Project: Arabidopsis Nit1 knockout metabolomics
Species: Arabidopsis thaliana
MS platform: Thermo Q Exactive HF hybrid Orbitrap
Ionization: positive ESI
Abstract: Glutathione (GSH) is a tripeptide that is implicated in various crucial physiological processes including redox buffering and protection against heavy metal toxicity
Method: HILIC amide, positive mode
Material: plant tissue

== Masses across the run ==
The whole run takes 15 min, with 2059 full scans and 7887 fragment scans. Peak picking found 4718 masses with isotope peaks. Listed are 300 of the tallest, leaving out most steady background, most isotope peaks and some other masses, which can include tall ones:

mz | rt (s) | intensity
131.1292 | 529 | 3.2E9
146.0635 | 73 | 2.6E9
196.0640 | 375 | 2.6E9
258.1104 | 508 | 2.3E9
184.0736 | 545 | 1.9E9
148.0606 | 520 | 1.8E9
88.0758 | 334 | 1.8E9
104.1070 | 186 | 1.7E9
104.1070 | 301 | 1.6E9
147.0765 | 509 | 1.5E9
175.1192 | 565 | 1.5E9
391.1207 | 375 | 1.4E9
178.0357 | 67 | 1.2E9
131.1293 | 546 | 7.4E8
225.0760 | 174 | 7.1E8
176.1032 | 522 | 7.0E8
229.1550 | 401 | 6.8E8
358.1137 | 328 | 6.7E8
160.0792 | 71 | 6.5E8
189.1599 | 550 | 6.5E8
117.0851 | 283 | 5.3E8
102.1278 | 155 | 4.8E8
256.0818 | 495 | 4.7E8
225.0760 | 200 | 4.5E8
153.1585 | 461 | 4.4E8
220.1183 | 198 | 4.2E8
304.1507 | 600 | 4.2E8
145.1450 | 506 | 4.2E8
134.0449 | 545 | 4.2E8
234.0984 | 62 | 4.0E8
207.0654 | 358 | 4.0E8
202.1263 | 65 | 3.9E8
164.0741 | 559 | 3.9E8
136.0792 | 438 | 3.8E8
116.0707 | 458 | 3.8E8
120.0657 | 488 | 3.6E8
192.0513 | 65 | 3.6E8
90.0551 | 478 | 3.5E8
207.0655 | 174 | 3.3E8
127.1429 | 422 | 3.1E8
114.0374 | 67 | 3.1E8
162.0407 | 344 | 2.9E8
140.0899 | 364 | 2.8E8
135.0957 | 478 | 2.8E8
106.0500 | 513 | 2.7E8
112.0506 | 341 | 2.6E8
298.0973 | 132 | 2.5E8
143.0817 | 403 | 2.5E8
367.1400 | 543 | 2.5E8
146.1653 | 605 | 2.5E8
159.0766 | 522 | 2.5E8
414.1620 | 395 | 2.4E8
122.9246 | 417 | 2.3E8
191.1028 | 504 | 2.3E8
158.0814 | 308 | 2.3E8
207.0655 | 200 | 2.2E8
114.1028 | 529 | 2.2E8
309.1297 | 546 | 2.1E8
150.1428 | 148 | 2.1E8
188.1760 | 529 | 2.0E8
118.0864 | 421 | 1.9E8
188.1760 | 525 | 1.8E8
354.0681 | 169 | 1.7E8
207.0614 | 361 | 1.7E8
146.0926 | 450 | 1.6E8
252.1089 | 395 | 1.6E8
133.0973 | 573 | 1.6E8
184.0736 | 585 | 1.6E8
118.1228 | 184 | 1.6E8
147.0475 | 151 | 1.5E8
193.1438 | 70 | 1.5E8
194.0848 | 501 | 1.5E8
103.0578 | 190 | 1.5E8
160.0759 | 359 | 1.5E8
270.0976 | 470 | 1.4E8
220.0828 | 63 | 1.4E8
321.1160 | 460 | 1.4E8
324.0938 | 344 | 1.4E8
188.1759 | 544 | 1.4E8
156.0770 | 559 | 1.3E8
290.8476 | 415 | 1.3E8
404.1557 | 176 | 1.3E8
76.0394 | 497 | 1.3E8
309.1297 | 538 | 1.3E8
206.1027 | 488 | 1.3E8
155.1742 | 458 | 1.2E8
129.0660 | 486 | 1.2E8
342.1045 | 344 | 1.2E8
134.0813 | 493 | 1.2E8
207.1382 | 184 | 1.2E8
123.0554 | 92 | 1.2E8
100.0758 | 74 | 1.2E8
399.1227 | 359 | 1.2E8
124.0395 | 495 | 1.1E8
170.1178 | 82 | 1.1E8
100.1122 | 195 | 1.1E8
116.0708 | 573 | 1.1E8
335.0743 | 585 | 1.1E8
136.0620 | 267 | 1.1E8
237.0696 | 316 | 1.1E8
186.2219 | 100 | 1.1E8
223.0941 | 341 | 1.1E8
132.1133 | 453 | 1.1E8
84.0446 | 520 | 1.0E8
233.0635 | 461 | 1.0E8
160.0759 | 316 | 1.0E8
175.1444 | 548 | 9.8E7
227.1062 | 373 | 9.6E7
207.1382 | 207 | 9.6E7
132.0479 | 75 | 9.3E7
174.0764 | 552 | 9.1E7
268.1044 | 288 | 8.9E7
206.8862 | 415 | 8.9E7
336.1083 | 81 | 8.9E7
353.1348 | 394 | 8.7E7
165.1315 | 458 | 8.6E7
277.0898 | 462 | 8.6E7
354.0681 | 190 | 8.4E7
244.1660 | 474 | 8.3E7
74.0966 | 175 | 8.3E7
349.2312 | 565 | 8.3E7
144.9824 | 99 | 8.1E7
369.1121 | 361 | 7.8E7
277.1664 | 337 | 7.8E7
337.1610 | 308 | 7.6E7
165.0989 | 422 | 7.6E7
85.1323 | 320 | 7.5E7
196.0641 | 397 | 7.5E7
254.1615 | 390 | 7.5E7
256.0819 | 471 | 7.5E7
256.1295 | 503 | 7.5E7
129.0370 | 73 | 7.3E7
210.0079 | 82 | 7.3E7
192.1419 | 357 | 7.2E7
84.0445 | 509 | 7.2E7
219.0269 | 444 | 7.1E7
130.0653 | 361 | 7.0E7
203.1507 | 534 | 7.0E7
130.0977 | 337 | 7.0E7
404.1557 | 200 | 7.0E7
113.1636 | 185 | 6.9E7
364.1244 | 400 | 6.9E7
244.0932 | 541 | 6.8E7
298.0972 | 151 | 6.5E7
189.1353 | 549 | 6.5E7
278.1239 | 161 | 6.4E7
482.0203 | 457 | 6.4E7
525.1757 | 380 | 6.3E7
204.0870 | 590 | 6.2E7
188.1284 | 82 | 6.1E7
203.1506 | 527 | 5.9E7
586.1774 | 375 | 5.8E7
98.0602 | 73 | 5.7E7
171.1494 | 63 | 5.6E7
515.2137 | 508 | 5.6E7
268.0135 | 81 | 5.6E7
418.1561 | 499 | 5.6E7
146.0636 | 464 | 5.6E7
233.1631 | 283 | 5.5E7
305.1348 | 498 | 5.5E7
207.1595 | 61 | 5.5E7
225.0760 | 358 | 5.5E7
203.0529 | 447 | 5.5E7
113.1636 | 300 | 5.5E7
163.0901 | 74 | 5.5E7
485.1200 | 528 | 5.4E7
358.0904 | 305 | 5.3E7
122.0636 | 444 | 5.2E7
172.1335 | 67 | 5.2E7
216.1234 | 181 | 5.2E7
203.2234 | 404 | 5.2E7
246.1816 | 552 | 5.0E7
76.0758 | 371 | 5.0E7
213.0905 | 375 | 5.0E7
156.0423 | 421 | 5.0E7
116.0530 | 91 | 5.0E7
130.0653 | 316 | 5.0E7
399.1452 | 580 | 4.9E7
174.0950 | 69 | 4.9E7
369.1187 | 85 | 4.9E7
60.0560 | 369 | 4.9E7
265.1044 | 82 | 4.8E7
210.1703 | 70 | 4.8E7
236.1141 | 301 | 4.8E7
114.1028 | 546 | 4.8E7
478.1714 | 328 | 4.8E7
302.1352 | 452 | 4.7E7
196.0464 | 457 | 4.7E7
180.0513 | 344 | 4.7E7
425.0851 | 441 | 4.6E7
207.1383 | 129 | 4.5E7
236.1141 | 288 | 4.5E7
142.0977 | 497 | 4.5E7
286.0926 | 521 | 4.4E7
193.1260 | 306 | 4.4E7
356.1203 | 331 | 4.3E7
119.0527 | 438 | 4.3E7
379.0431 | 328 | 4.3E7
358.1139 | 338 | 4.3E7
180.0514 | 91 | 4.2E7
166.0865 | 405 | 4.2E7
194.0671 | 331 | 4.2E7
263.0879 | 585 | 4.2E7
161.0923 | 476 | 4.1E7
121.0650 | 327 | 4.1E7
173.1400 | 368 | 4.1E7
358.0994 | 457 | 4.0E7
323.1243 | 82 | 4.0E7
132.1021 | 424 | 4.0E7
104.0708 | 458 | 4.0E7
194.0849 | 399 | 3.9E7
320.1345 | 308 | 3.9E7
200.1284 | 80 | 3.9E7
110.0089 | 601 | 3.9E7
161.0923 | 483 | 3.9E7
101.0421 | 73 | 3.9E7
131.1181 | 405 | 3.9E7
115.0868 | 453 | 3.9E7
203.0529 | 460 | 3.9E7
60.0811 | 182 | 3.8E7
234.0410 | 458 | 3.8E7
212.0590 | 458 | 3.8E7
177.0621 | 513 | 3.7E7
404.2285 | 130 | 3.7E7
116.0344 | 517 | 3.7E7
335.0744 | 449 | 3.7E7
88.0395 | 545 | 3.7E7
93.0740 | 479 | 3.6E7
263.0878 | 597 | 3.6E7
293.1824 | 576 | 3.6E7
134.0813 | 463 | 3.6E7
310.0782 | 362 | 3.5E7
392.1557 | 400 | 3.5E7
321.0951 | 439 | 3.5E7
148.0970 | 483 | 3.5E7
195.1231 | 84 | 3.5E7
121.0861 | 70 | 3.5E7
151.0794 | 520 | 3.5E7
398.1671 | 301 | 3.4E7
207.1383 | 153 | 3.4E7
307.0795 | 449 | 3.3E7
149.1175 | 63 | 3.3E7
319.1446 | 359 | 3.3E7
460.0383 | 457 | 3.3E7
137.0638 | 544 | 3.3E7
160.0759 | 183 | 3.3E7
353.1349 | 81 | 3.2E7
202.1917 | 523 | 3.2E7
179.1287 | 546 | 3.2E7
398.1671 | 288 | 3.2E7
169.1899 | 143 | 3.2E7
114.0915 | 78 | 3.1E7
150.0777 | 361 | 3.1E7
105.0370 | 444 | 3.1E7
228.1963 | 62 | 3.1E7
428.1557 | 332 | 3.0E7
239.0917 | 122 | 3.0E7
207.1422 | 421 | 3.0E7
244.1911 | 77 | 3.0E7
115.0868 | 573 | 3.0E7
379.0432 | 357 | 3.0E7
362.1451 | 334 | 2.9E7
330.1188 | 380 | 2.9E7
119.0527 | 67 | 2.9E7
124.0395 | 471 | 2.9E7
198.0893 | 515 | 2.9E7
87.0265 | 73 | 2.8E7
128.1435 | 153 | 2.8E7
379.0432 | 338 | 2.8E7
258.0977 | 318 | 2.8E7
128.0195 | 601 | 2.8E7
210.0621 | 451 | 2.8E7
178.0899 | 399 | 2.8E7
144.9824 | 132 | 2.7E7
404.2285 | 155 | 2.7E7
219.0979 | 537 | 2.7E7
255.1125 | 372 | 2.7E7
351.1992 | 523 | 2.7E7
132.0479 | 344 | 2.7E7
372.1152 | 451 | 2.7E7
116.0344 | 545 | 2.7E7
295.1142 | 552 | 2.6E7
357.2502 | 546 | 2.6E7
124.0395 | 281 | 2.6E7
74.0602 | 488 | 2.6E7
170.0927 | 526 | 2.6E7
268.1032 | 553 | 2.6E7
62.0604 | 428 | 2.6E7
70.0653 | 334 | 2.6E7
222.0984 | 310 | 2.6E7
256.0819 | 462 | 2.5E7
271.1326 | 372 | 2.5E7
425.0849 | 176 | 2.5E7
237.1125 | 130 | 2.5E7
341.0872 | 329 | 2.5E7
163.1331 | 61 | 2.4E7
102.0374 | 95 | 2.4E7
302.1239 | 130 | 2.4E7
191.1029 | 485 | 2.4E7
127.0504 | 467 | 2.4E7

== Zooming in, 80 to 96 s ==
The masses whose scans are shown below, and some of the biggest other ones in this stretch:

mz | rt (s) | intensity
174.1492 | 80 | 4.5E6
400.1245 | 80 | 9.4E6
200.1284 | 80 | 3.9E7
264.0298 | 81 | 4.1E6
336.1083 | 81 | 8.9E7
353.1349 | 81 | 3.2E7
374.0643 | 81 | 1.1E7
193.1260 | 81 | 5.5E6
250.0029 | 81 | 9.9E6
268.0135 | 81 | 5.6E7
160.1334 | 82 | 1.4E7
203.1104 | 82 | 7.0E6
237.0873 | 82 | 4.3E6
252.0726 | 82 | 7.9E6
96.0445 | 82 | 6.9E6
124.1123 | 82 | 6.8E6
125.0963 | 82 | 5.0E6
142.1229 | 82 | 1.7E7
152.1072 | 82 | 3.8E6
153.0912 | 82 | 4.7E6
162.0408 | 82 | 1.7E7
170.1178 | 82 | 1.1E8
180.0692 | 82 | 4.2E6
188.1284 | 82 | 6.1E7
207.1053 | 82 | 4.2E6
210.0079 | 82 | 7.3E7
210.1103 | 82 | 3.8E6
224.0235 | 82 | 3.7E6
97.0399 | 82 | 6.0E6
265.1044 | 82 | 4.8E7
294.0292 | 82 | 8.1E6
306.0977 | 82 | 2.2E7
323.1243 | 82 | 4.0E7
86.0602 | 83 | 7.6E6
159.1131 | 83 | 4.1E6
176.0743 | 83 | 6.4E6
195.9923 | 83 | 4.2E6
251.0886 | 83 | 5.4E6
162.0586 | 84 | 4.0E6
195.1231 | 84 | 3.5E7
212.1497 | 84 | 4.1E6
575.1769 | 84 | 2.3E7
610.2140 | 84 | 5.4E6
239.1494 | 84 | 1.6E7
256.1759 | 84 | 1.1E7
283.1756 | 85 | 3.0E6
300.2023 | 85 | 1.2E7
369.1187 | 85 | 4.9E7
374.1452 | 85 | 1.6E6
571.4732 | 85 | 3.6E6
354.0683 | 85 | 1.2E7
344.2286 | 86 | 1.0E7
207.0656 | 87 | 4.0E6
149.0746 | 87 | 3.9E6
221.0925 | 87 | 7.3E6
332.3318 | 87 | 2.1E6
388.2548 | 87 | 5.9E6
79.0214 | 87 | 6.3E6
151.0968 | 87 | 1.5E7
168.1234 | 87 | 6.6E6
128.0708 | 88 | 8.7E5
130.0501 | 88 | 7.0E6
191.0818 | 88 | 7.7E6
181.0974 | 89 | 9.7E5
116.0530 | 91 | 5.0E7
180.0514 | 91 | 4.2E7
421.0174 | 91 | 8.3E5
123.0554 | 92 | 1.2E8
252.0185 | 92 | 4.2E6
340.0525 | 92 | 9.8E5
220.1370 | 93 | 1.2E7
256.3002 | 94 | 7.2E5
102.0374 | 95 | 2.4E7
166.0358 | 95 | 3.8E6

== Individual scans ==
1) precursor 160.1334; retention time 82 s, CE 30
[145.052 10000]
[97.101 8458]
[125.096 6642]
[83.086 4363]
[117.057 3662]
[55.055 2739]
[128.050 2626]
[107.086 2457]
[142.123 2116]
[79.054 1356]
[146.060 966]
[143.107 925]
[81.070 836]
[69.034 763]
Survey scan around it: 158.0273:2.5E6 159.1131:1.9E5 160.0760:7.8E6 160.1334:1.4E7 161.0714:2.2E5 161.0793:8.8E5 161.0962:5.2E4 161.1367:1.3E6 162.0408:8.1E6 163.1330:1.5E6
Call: The ion is C8H18NO2+.
Peak assignments:
143.107 C8H15O2+ (loss of NH3)
142.123 C8H16NO+ (loss of H2O)
125.096 C8H13O+ (loss of H2O + NH3)
107.086 C8H11+ (loss of 2 H2O + NH3)
97.101 C7H13+ (loss of CH5NO2)
83.086 C6H11+ (loss of C2H7NO2)
81.070 C6H9+
79.054 C6H7+
69.034 C4H5O+
55.055 C4H7+ (loss of C4H11NO2)

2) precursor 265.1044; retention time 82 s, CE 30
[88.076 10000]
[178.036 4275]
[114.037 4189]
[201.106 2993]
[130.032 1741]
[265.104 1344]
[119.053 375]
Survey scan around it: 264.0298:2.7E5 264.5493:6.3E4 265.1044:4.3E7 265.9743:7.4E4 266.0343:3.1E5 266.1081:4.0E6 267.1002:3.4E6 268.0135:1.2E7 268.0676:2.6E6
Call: Likely formula C10H20N2O2S2 ([M+H]+, ion C10H21N2O2S2+). Class: Oxazinanes.
Peak assignments:
265.104 C10H21N2O2S2+ (precursor)
201.106 C9H17N2OS+ (loss of CH4OS)
178.036 C6H12NOS2+ (loss of C4H9NO)
130.032 C5H8NOS+ (loss of C5H13NOS)
114.037 C5H8NS+ (loss of C5H13NO2S)
88.076 C4H10NO+ (loss of C6H11NOS2)
Candidates for C10H20N2O2S2 [M+H]+, with the chance of each:
N-(4-methylsulfinylbutyl)morpholine-4-carbothioamide, CS(=O)CCCCNC(=S)N1CCOCC1: 0.19
something else: 0.81

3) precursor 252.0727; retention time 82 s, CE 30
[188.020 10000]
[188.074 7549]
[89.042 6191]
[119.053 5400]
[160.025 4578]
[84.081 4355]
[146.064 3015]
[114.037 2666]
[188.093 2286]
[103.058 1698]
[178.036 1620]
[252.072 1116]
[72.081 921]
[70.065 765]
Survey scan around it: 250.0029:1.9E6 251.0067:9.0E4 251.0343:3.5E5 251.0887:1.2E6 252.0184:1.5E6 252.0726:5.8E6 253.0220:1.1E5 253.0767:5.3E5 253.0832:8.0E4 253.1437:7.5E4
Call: Likely formula C9H17NO3S2 ([M+H]+, ion C9H18NO3S2+).
Peak assignments:
252.072 C9H18NO3S2+ (precursor)
188.074 C8H14NO2S+ (loss of CH4OS)
188.020 C7H10NOS2+
178.036 C6H12NOS2+ (loss of C3H6O2)
160.025 C6H10NS2+ (loss of C3H8O3)
146.064 C6H12NOS+ (loss of C3H6O2S)
119.053 C5H11OS+ (loss of C4H7NO2S)
114.037 C5H8NS+ (loss of C4H10O3S)
103.058 C5H11S+ (loss of C4H7NO3S)
89.042 C4H9S+ (loss of C5H9NO3S)
84.081 C5H10N+ (loss of C4H8O3S2)
72.081 C4H10N+ (loss of C5H8O3S2)
70.065 C4H8N+ (loss of C5H10O3S2)

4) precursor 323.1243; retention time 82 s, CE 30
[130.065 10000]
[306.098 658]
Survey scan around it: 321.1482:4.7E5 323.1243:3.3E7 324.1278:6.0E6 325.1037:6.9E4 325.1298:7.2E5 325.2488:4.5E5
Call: The ion is C15H19N2O6+.
Peak assignments:
306.098 C15H16NO6+ (loss of NH3)
130.065 C9H8N+ (loss of C6H11NO6)
Candidates for C15H15NO6 [M+NH4]+, with the chance of each:
O=C1OC2C(O)COC2(O)C1(O)Cc1c[nH]c2ccccc12: 0.18
O=C1OC2C(O)COC2(OCc2c[nH]c3ccccc23)C1O: 0.06
something else: 0.76

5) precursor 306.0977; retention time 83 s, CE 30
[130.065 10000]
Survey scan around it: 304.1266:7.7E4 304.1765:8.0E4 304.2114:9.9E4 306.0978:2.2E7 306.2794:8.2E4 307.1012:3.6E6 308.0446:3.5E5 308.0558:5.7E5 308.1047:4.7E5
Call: The ion is C15H16NO6+. Another ion of the same compound would help confirm this.
Peak assignments:
130.065 C9H8N+ (loss of C6H8O6)

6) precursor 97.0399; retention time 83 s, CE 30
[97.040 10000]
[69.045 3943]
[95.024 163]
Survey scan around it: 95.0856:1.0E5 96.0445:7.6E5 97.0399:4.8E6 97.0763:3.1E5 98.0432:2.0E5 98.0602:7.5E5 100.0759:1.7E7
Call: Likely formula C4H4N2O ([M+H]+, ion C4H5N2O+).
Peak assignments:
97.040 C4H5N2O+ (precursor)
69.045 C3H5N2+ (loss of CO)
Candidates for C4H4N2O [M+H]+, with the chance of each:
1H-imidazole-5-carbaldehyde, O=Cc1cnc[nH]1: 0.49
something else: 0.51

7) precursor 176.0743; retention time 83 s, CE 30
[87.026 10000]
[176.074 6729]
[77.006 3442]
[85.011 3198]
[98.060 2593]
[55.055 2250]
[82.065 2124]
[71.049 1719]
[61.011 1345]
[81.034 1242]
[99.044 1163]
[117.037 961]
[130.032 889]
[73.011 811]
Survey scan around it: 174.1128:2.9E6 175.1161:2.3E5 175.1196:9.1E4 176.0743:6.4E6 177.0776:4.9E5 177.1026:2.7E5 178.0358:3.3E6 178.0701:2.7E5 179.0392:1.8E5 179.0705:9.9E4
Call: The ion is C7H14NO2S+.
Peak assignments:
176.074 C7H14NO2S+ (precursor)
130.032 C5H8NOS+ (loss of C2H6O)
117.037 C5H9OS+ (loss of C2H5NO)
99.044 C5H7O2+ (loss of C2H7NS)
98.060 C5H8NO+ (loss of C2H6OS)
87.026 C4H7S+ (loss of C3H7NO2)
85.011 C4H5S+ (loss of C3H9NO2)
82.065 C5H8N+ (loss of C2H6O2S)
81.034 C5H5O+
77.006 C2H5OS+ (loss of C5H9NO)
73.011 C3H5S+ (loss of C4H9NO2)
71.049 C4H7O+ (loss of C3H7NOS)
61.011 C2H5S+ (loss of C5H9NO2)
55.055 C4H7+ (loss of C3H7NO2S)

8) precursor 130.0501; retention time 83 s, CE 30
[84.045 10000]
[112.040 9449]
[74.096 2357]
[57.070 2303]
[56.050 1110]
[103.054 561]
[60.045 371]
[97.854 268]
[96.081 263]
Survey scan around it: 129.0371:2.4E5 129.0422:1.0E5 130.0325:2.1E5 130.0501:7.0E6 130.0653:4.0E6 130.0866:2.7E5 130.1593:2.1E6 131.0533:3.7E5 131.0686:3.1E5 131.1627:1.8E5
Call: The ion is C5H8NO3+.
Peak assignments:
112.040 C5H6NO2+ (loss of H2O)
84.045 C4H6NO+ (loss of CH2O2)
56.050 C3H6N+ (loss of C2H2O3)

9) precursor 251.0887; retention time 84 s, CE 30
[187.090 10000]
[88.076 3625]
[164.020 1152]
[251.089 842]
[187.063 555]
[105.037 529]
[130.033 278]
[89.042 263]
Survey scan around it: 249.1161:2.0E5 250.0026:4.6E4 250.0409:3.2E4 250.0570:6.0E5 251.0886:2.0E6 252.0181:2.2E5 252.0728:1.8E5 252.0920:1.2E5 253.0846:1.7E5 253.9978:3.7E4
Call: The ion is C9H19N2O2S2+. Another ion of the same compound would help confirm this.
Peak assignments:
251.089 C9H19N2O2S2+ (precursor)
187.090 C8H15N2OS+ (loss of CH4OS)
164.020 C5H10NOS2+ (loss of C4H9NO)
105.037 C4H9OS+ (loss of C5H10N2OS)
88.076 C4H10NO+ (loss of C5H9NOS2)

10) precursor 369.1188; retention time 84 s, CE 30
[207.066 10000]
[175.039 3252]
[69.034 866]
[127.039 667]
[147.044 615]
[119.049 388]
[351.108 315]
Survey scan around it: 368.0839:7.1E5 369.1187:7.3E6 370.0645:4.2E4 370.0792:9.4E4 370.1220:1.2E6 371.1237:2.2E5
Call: The ion is C17H21O9+. Class: Cinnamic acids and derivatives.
Peak assignments:
207.066 C11H11O4+ (loss of C6H10O5)
175.039 C10H7O3+ (loss of C7H14O6)
147.044 C9H7O2+
127.039 C6H7O3+
69.034 C4H5O+

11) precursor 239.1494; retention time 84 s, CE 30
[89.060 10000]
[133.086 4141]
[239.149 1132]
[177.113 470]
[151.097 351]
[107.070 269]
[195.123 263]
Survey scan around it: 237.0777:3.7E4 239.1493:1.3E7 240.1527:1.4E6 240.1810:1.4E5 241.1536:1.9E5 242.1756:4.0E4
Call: The ion is C10H23O6+. Class: Organooxygen compounds.
Peak assignments:
239.149 C10H23O6+ (precursor)
177.113 C8H17O4+ (loss of C2H6O2)
133.086 C6H13O3+ (loss of C4H10O3)
89.060 C4H9O2+ (loss of C6H14O4)

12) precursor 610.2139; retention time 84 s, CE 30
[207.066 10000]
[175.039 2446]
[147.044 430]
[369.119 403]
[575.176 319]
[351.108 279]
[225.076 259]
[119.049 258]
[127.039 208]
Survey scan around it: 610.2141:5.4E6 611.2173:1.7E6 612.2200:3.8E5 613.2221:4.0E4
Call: [M+NH4]+ of C28H32O14: Disinapoyl Hexoside, COc1cc(C=CC(=O)OC2OC(CO)C(O)C(O)C2OC(=O)C=Cc2cc(OC)c(O)c(OC)c2)cc(OC)c1O, or an isomer much like it. Class: Cinnamic acids and derivatives.
Peak assignments:
369.119 C17H21O9+
207.066 C11H11O4+
175.039 C10H7O3+
147.044 C9H7O2+
Candidates for C28H32O14 [M+NH4]+, with the chance of each:
Disinapoyl Hexoside, COc1cc(C=CC(=O)OC2OC(CO)C(O)C(O)C2OC(=O)C=Cc2cc(OC)c(O)c(OC)c2)cc(OC)c1O: 0.25
COc1cc(C=CC(=O)OC2OC(CO)C(O)C(OC(=O)C=Cc3cc(OC)c(O)c(OC)c3)C2O)cc(OC)c1O: 0.17
COc1cc(C=CC(=O)OCC2OC(O)C(O)C(OC(=O)C=Cc3cc(OC)c(O)c(OC)c3)C2O)cc(OC)c1O (in silico): 0.04
COc1cc(C=CC(=O)OCC2OC(OC(=O)C=Cc3cc(OC)c(O)c(OC)c3)C(O)C(O)C2O)cc(OC)c1O: 0.03
something else: 0.51

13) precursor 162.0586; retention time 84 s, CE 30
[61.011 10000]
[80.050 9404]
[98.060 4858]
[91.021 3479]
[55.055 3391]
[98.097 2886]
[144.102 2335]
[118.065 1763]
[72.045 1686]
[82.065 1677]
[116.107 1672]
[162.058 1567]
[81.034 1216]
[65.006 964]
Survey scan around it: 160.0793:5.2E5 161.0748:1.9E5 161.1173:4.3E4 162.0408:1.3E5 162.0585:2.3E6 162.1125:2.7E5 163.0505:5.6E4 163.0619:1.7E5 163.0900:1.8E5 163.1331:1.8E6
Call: The ion is C6H12NO2S+.
Peak assignments:
162.058 C6H12NO2S+ (precursor)
98.097 C6H12N+ (loss of O2S)
98.060 C5H8NO+ (loss of CH4OS)
91.021 C3H7OS+ (loss of C3H5NO)
82.065 C5H8N+ (loss of CH4O2S)
81.034 C5H5O+
80.050 C5H6N+
72.045 C3H6NO+ (loss of C3H6OS)
65.006 CH5OS+ (loss of C5H7NO)
61.011 C2H5S+ (loss of C4H7NO2)
55.055 C4H7+ (loss of C2H5NO2S)

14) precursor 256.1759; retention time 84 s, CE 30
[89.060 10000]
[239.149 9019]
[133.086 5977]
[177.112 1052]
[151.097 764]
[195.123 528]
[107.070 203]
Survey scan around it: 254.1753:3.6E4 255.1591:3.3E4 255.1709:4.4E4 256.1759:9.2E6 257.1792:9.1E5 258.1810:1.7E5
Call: pentaethylene glycol, OCCOCCOCCOCCOCCO; C10H22O6, [M+NH4]+. No standard was run. Class: Organooxygen compounds.
Peak assignments:
239.149 C10H23O6+ (loss of NH3)
195.123 C8H19O5+ (*OCCOCCOCCOCCO)
177.112 C8H17O4+ (*CCOCCOCCOCCO)
151.097 C6H15O4+ (*OCCOCCOCCO)
133.086 C6H13O3+ (*CCOCCOCCO)
89.060 C4H9O2+ (*CCOCCO)
Candidates for C10H22O6 [M+NH4]+, with the chance of each:
pentaethylene glycol, OCCOCCOCCOCCOCCO: 0.91
something else: 0.09

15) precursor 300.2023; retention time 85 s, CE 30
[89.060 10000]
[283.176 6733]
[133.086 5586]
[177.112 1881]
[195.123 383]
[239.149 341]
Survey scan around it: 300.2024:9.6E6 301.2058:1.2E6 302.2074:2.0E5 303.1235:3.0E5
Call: Hexaethylene glycol, OCCOCCOCCOCCOCCOCCO; C12H26O7, [M+NH4]+. No standard was run. Class: Organooxygen compounds.
Peak assignments:
283.176 C12H27O7+ (loss of NH3)
133.086 C6H13O3+ (*CCOCCOCCO)
89.060 C4H9O2+ (*CCOCCO)
Candidates for C12H26O7 [M+NH4]+, with the chance of each:
Hexaethylene glycol, OCCOCCOCCOCCOCCOCCO: 0.95
something else: 0.05

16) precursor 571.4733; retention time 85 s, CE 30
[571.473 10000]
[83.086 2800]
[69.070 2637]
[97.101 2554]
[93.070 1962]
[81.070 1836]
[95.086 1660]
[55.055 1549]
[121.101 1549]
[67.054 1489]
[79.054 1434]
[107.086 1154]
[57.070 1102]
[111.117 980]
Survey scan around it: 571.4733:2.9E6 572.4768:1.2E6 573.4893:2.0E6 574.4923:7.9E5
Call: The ion is C37H63O4+. Class: Glycerolipids.
Peak assignments:
571.473 C37H63O4+ (precursor)
121.101 C9H13+
111.117 C8H15+
107.086 C8H11+
97.101 C7H13+
95.086 C7H11+
93.070 C7H9+
83.086 C6H11+
81.070 C6H9+
79.054 C6H7+
69.070 C5H9+
67.054 C5H7+
57.070 C4H9+
55.055 C4H7+

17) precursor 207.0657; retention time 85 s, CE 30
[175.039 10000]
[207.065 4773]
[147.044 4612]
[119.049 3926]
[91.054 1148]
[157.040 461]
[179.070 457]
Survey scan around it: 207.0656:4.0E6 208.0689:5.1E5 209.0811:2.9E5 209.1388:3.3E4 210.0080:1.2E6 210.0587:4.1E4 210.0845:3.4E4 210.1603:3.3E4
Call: The ion is C11H11O4+. Class: Cinnamic acids and derivatives. May be an in-source fragment.
Peak assignments:
207.065 C11H11O4+ (precursor)
179.070 C10H11O3+ (loss of CO)
175.039 C10H7O3+ (loss of CH4O)
147.044 C9H7O2+ (loss of C2H4O2)
119.049 C8H7O+ (loss of C3H4O3)
91.054 C7H7+ (loss of C4H4O4)

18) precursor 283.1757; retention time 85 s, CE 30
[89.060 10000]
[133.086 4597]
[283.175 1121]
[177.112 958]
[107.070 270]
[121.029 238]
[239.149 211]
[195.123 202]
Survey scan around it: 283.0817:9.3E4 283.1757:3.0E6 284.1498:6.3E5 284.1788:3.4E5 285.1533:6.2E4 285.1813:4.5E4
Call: Elutes with scan 15, and together they fit one molecule, C12H26O7, as [M+NH4]+ there and [M+H]+ here. Level 2: Hexaethylene glycol | C12H26O7 | [M+H]+ | OCCOCCOCCOCCOCCOCCO. (Organic oxygen compounds > Organooxygen compounds).
Peak assignments:
283.175 C12H27O7+ (precursor)
239.149 C10H23O6+ (loss of C2H4O)
195.123 C8H19O5+ (*OCCOCCOCCOCCO)
177.112 C8H17O4+ (*CCOCCOCCOCCO)
133.086 C6H13O3+ (*CCOCCOCCO)
89.060 C4H9O2+ (*CCOCCO)

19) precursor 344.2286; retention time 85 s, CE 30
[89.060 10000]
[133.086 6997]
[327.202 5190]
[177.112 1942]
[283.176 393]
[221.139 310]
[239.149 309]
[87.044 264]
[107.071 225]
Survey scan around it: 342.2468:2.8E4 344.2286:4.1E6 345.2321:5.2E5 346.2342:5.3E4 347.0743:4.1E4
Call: heptaethylene glycol, OCCOCCOCCOCCOCCOCCOCCO; C14H30O8, [M+NH4]+. No standard was run. Class: Organooxygen compounds.
Peak assignments:
327.202 C14H31O8+ (loss of NH3)
177.112 C8H17O4+ (*CCOCCOCCOCCO)
133.086 C6H13O3+ (*CCOCCOCCO)
89.060 C4H9O2+ (*CCOCCO)
Candidates for C14H30O8 [M+NH4]+, with the chance of each:
heptaethylene glycol, OCCOCCOCCOCCOCCOCCOCCO: 0.96
something else: 0.04

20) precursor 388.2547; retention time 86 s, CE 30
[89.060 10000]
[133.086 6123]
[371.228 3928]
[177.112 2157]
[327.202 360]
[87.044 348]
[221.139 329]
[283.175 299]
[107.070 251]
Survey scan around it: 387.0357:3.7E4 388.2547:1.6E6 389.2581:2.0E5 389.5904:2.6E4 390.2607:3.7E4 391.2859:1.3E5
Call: Octaethylene glycol, OCCOCCOCCOCCOCCOCCOCCOCCO; C16H34O9, [M+NH4]+. No standard was run. Class: Organooxygen compounds.
Peak assignments:
371.228 C16H35O9+ (loss of NH3)
177.112 C8H17O4+ (*CCOCCOCCOCCO)
133.086 C6H13O3+ (*CCOCCOCCO)
89.060 C4H9O2+ (*CCOCCO)
Candidates for C16H34O9 [M+NH4]+, with the chance of each:
Octaethylene glycol, OCCOCCOCCOCCOCCOCCOCCOCCO: 0.92
something else: 0.08

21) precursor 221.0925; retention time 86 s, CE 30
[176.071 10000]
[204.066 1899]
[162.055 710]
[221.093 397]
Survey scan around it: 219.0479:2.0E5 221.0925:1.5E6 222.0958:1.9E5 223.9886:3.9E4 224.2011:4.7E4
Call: Likely formula C11H12N2O3 ([M+H]+, ion C11H13N2O3+).
Peak assignments:
221.093 C11H13N2O3+ (precursor)
204.066 C11H10NO3+ (loss of NH3)
176.071 C10H10NO2+ (loss of CH3NO)
162.055 C9H8NO2+ (loss of C2H5NO)
Candidates for C11H12N2O3 [M+H]+, with the chance of each:
5-hydroxy-l-tryptophan, NC(Cc1c[nH]c2ccc(O)cc12)C(=O)O: 0.24
2-(5-methoxy-2-oxo-1,3-dihydroindol-3-yl)acetamide, COc1ccc2c(c1)C(CC(N)=O)C(=O)N2: 0.05
2-(6-hydroxy-5-methoxy-1H-indol-3-yl)acetamide, COc1cc2c(CC(N)=O)c[nH]c2cc1O: 0.05
something else: 0.66

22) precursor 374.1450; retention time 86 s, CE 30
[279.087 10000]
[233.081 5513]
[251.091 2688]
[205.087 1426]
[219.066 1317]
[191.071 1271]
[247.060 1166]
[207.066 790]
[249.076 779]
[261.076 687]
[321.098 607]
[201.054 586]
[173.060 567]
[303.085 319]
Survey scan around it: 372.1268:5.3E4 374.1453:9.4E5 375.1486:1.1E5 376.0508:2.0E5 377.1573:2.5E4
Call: Likely formula C16H20O9 ([M+NH4]+, ion C16H24NO9+).
Peak assignments:
321.098 C16H17O7+ (loss of 2 H2O + NH3)
279.087 C14H15O6+
261.076 C14H13O5+
251.091 C13H15O5+ (loss of C3H9NO4)
249.076 C13H13O5+
247.060 C13H11O5+
233.081 C13H13O4+
207.066 C11H11O4+ (loss of C5H13NO5)
205.087 C12H13O3+ (loss of C4H11NO6)
201.054 C12H9O3+
191.071 C11H11O3+ (loss of C5H13NO6)
173.060 C11H9O2+

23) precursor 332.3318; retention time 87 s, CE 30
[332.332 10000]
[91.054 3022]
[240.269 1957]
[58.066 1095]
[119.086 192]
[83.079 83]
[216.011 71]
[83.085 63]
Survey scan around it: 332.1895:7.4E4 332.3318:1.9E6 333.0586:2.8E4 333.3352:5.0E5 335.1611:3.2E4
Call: The ion is C23H42N+. Class: Benzene and substituted derivatives.
Peak assignments:
332.332 C23H42N+ (precursor)
240.269 C16H34N+ (loss of C7H8)
119.086 C9H11+
91.054 C7H7+
58.066 C3H8N+

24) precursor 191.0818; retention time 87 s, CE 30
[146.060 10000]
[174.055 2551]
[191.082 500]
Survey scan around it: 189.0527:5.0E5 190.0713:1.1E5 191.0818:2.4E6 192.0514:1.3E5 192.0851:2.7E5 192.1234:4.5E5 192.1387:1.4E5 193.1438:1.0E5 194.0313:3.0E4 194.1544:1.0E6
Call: The ion is C10H11N2O2+. Class: Indoles and derivatives.
Peak assignments:
191.082 C10H11N2O2+ (precursor)
174.055 C10H8NO2+ (loss of NH3)
146.060 C9H8NO+ (loss of CH3NO)

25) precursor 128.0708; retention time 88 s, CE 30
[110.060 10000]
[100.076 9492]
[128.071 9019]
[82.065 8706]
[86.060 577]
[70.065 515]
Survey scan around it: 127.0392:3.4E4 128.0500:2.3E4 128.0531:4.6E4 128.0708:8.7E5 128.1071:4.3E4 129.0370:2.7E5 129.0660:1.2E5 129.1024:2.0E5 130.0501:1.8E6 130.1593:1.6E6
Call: Likely formula C6H9NO2 ([M+H]+, ion C6H10NO2+).
Peak assignments:
128.071 C6H10NO2+ (precursor)
110.060 C6H8NO+ (loss of H2O)
100.076 C5H10NO+ (loss of CO)
86.060 C4H8NO+ (loss of C2H2O)
82.065 C5H8N+ (loss of CH2O2)
70.065 C4H8N+ (loss of C2H2O2)

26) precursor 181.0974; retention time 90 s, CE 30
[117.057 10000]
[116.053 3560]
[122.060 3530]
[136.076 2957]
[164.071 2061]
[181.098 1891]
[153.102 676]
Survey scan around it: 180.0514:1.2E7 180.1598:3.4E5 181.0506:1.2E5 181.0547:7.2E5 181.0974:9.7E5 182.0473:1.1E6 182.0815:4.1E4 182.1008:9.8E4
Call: The ion is C9H13N2O2+.
Peak assignments:
181.098 C9H13N2O2+ (precursor)
164.071 C9H10NO2+ (loss of NH3)
153.102 C8H13N2O+ (loss of CO)
136.076 C8H10NO+ (loss of CH3NO)
122.060 C7H8NO+ (loss of C2H5NO)
117.057 C8H7N+•

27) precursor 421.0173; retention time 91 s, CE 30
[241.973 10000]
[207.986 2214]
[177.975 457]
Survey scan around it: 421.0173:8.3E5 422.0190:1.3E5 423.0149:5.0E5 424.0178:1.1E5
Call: Reads as inorganic or metal-containing ion.

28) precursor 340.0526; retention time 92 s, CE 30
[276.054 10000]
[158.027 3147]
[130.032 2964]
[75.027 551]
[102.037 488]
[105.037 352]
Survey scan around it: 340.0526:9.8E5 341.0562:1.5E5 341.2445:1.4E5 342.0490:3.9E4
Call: Tentative formulas, best first: C11H18NO7S2+, score 0.43.

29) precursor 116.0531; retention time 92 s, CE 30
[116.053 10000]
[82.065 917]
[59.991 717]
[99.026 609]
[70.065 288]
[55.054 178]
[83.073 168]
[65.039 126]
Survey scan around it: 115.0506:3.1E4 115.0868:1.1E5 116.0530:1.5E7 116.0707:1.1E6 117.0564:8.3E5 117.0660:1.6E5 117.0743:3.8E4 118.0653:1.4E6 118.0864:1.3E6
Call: The ion is C5H10NS+.
Peak assignments:
116.053 C5H10NS+ (precursor)
99.026 C5H7S+ (loss of NH3)
82.065 C5H8N+ (loss of H2S)
70.065 C4H8N+ (loss of CH2S)
65.039 C5H5+
59.991 CH2NS+ (loss of C4H8)
55.054 C4H7+ (loss of CH3NS)

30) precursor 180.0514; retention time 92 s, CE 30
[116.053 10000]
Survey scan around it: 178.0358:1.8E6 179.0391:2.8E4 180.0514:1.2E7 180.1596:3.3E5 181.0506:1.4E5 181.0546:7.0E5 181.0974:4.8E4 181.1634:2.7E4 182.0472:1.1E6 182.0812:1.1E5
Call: Likely formula C6H13NOS2 ([M+H]+, ion C6H14NOS2+).
Peak assignments:
116.053 C5H10NS+ (loss of CH4OS)

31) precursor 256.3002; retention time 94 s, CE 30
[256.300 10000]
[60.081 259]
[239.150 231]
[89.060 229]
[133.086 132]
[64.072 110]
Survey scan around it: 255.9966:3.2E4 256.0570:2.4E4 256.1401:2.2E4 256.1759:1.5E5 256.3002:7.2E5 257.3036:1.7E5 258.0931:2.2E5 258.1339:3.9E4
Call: [M]+ of C17H38N; a weak lead is Trimethyltetradecylammonium, CCCCCCCCCCCCCC[N+](C)(C)C or something close to it.

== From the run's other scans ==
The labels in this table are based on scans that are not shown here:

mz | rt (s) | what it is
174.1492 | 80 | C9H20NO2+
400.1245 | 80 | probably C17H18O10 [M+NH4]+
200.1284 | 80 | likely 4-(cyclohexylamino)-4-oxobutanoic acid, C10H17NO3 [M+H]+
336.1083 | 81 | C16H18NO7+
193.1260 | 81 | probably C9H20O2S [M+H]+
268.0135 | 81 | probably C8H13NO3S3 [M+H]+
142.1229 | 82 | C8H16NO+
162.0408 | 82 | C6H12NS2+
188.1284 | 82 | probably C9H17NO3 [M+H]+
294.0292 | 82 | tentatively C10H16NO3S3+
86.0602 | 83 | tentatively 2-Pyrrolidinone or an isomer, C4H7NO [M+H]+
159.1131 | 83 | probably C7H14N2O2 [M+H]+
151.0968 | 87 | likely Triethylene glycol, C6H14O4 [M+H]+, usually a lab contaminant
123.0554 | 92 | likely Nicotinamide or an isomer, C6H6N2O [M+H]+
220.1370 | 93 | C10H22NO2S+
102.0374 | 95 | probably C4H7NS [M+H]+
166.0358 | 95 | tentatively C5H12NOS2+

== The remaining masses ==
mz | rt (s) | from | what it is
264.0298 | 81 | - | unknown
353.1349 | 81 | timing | probably [M+NH4]+ of the molecule that gives 336.1083 (C16H17NO7)
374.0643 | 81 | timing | probably [M+K]+ of the molecule that gives 336.1083 (C16H17NO7)
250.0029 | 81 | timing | probably [M+H-H2O]+ of the molecule that gives 268.0135 (C8H13NO3S3)
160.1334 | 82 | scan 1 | C8H18NO2+
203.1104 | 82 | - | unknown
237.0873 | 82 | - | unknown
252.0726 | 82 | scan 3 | probably C9H17NO3S2 [M+H]+
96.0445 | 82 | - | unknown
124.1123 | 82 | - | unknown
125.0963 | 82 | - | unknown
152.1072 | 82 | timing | probably [M+H-2H2O]+ of the molecule that gives 188.1284 (C9H17NO3)
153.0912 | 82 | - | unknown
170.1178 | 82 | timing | probably [M+H-H2O]+ of the molecule that gives 188.1284 (C9H17NO3)
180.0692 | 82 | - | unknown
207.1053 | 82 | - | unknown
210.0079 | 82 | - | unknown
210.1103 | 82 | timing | probably [M+Na]+ of the molecule that gives 188.1284 (C9H17NO3)
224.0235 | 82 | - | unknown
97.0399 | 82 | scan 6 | probably C4H4N2O [M+H]+
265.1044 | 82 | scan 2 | probably C10H20N2O2S2 [M+H]+
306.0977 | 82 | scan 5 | probably C15H16NO6+
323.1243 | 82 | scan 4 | C15H19N2O6+
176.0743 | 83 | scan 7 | C7H14NO2S+
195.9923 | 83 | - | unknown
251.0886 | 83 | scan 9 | probably C9H19N2O2S2+
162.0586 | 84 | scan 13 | C6H12NO2S+
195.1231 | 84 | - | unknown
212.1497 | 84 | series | likely a PEG-type polymer or detergent, one of a series with steps of C2H4O
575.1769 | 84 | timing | probably [M+H-H2O]+ of the molecule that gives 610.2140 (Disinapoyl Hexoside or an isomer)
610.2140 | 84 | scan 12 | Disinapoyl Hexoside or an isomer, C28H32O14 [M+NH4]+
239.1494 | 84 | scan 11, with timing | probably [M+H]+ of the molecule that gives 256.1759 (pentaethylene glycol), usually a lab contaminant
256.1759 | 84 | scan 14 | pentaethylene glycol, C10H22O6 [M+NH4]+, usually a lab contaminant
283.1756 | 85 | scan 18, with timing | probably [M+H]+ of the molecule that gives 300.2023 (Hexaethylene glycol), usually a lab contaminant
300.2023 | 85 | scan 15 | Hexaethylene glycol, C12H26O7 [M+NH4]+, usually a lab contaminant
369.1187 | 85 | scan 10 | C17H21O9+
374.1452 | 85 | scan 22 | probably C16H20O9 [M+NH4]+
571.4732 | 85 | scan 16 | C37H63O4+
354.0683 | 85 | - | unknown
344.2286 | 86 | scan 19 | heptaethylene glycol, C14H30O8 [M+NH4]+, usually a lab contaminant
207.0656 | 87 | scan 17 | C11H11O4+
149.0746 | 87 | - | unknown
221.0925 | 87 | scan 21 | probably C11H12N2O3 [M+H]+
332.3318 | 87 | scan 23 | C23H42N+
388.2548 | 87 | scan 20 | Octaethylene glycol, C16H34O9 [M+NH4]+, usually a lab contaminant
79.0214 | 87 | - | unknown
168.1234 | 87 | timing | probably [M+NH4]+ of the molecule that gives 151.0968 (likely Triethylene glycol), usually a lab contaminant
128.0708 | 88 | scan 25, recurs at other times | probably C6H9NO2 [M+H]+ (perhaps background, or a peak's tail)
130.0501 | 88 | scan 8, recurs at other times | C5H8NO3+ (perhaps background, or a peak's tail)
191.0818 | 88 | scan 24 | C10H11N2O2+
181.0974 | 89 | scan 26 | C9H13N2O2+
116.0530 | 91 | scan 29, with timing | C5H10NS+, probably an in-source fragment of the molecule that gives 180.0514 (C6H13NOS2)
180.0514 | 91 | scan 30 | probably C6H13NOS2 [M+H]+
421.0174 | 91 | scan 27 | probably an inorganic or metal-containing ion
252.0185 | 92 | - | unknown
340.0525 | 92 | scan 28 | unknown
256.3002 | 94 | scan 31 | tentatively Trimethyltetradecylammonium or an isomer, C17H38N [M]+, usually a lab contaminant

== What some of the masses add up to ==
- At 81 s, 3 masses probably come from one molecule, C16H17NO7: 336.1083 [M+H]+, 353.1349 [M+NH4]+ and 374.0643 [M+K]+.
- At 81 s, 2 masses probably come from one molecule, C8H13NO3S3: 268.0135 [M+H]+ and 250.0029 [M+H-H2O]+.
- At 82 s, 4 masses probably come from one molecule, C9H17NO3: 188.1284 [M+H]+, 210.1103 [M+Na]+, 170.1178 [M+H-H2O]+ and 152.1072 [M+H-2H2O]+.
- At 84 s, 2 masses probably come from one molecule, Disinapoyl Hexoside or an isomer (C28H32O14): 610.2140 [M+NH4]+ and 575.1769 [M+H-H2O]+.
- At 84 s, 2 masses probably come from one molecule, pentaethylene glycol (C10H22O6), usually a lab contaminant: 256.1759 [M+NH4]+ and 239.1494 [M+H]+.
- At 85 s, 2 masses probably come from one molecule, Hexaethylene glycol (C12H26O7), usually a lab contaminant: 300.2023 [M+NH4]+ and 283.1756 [M+H]+.
- At 87 s, 2 masses probably come from one molecule, likely Triethylene glycol (C6H14O4), usually a lab contaminant: 151.0968 [M+H]+ and 168.1234 [M+NH4]+.
- At 91 s, 2 masses probably come from one molecule, C6H13NOS2: 180.0514 [M+H]+ and 116.0530 fragment.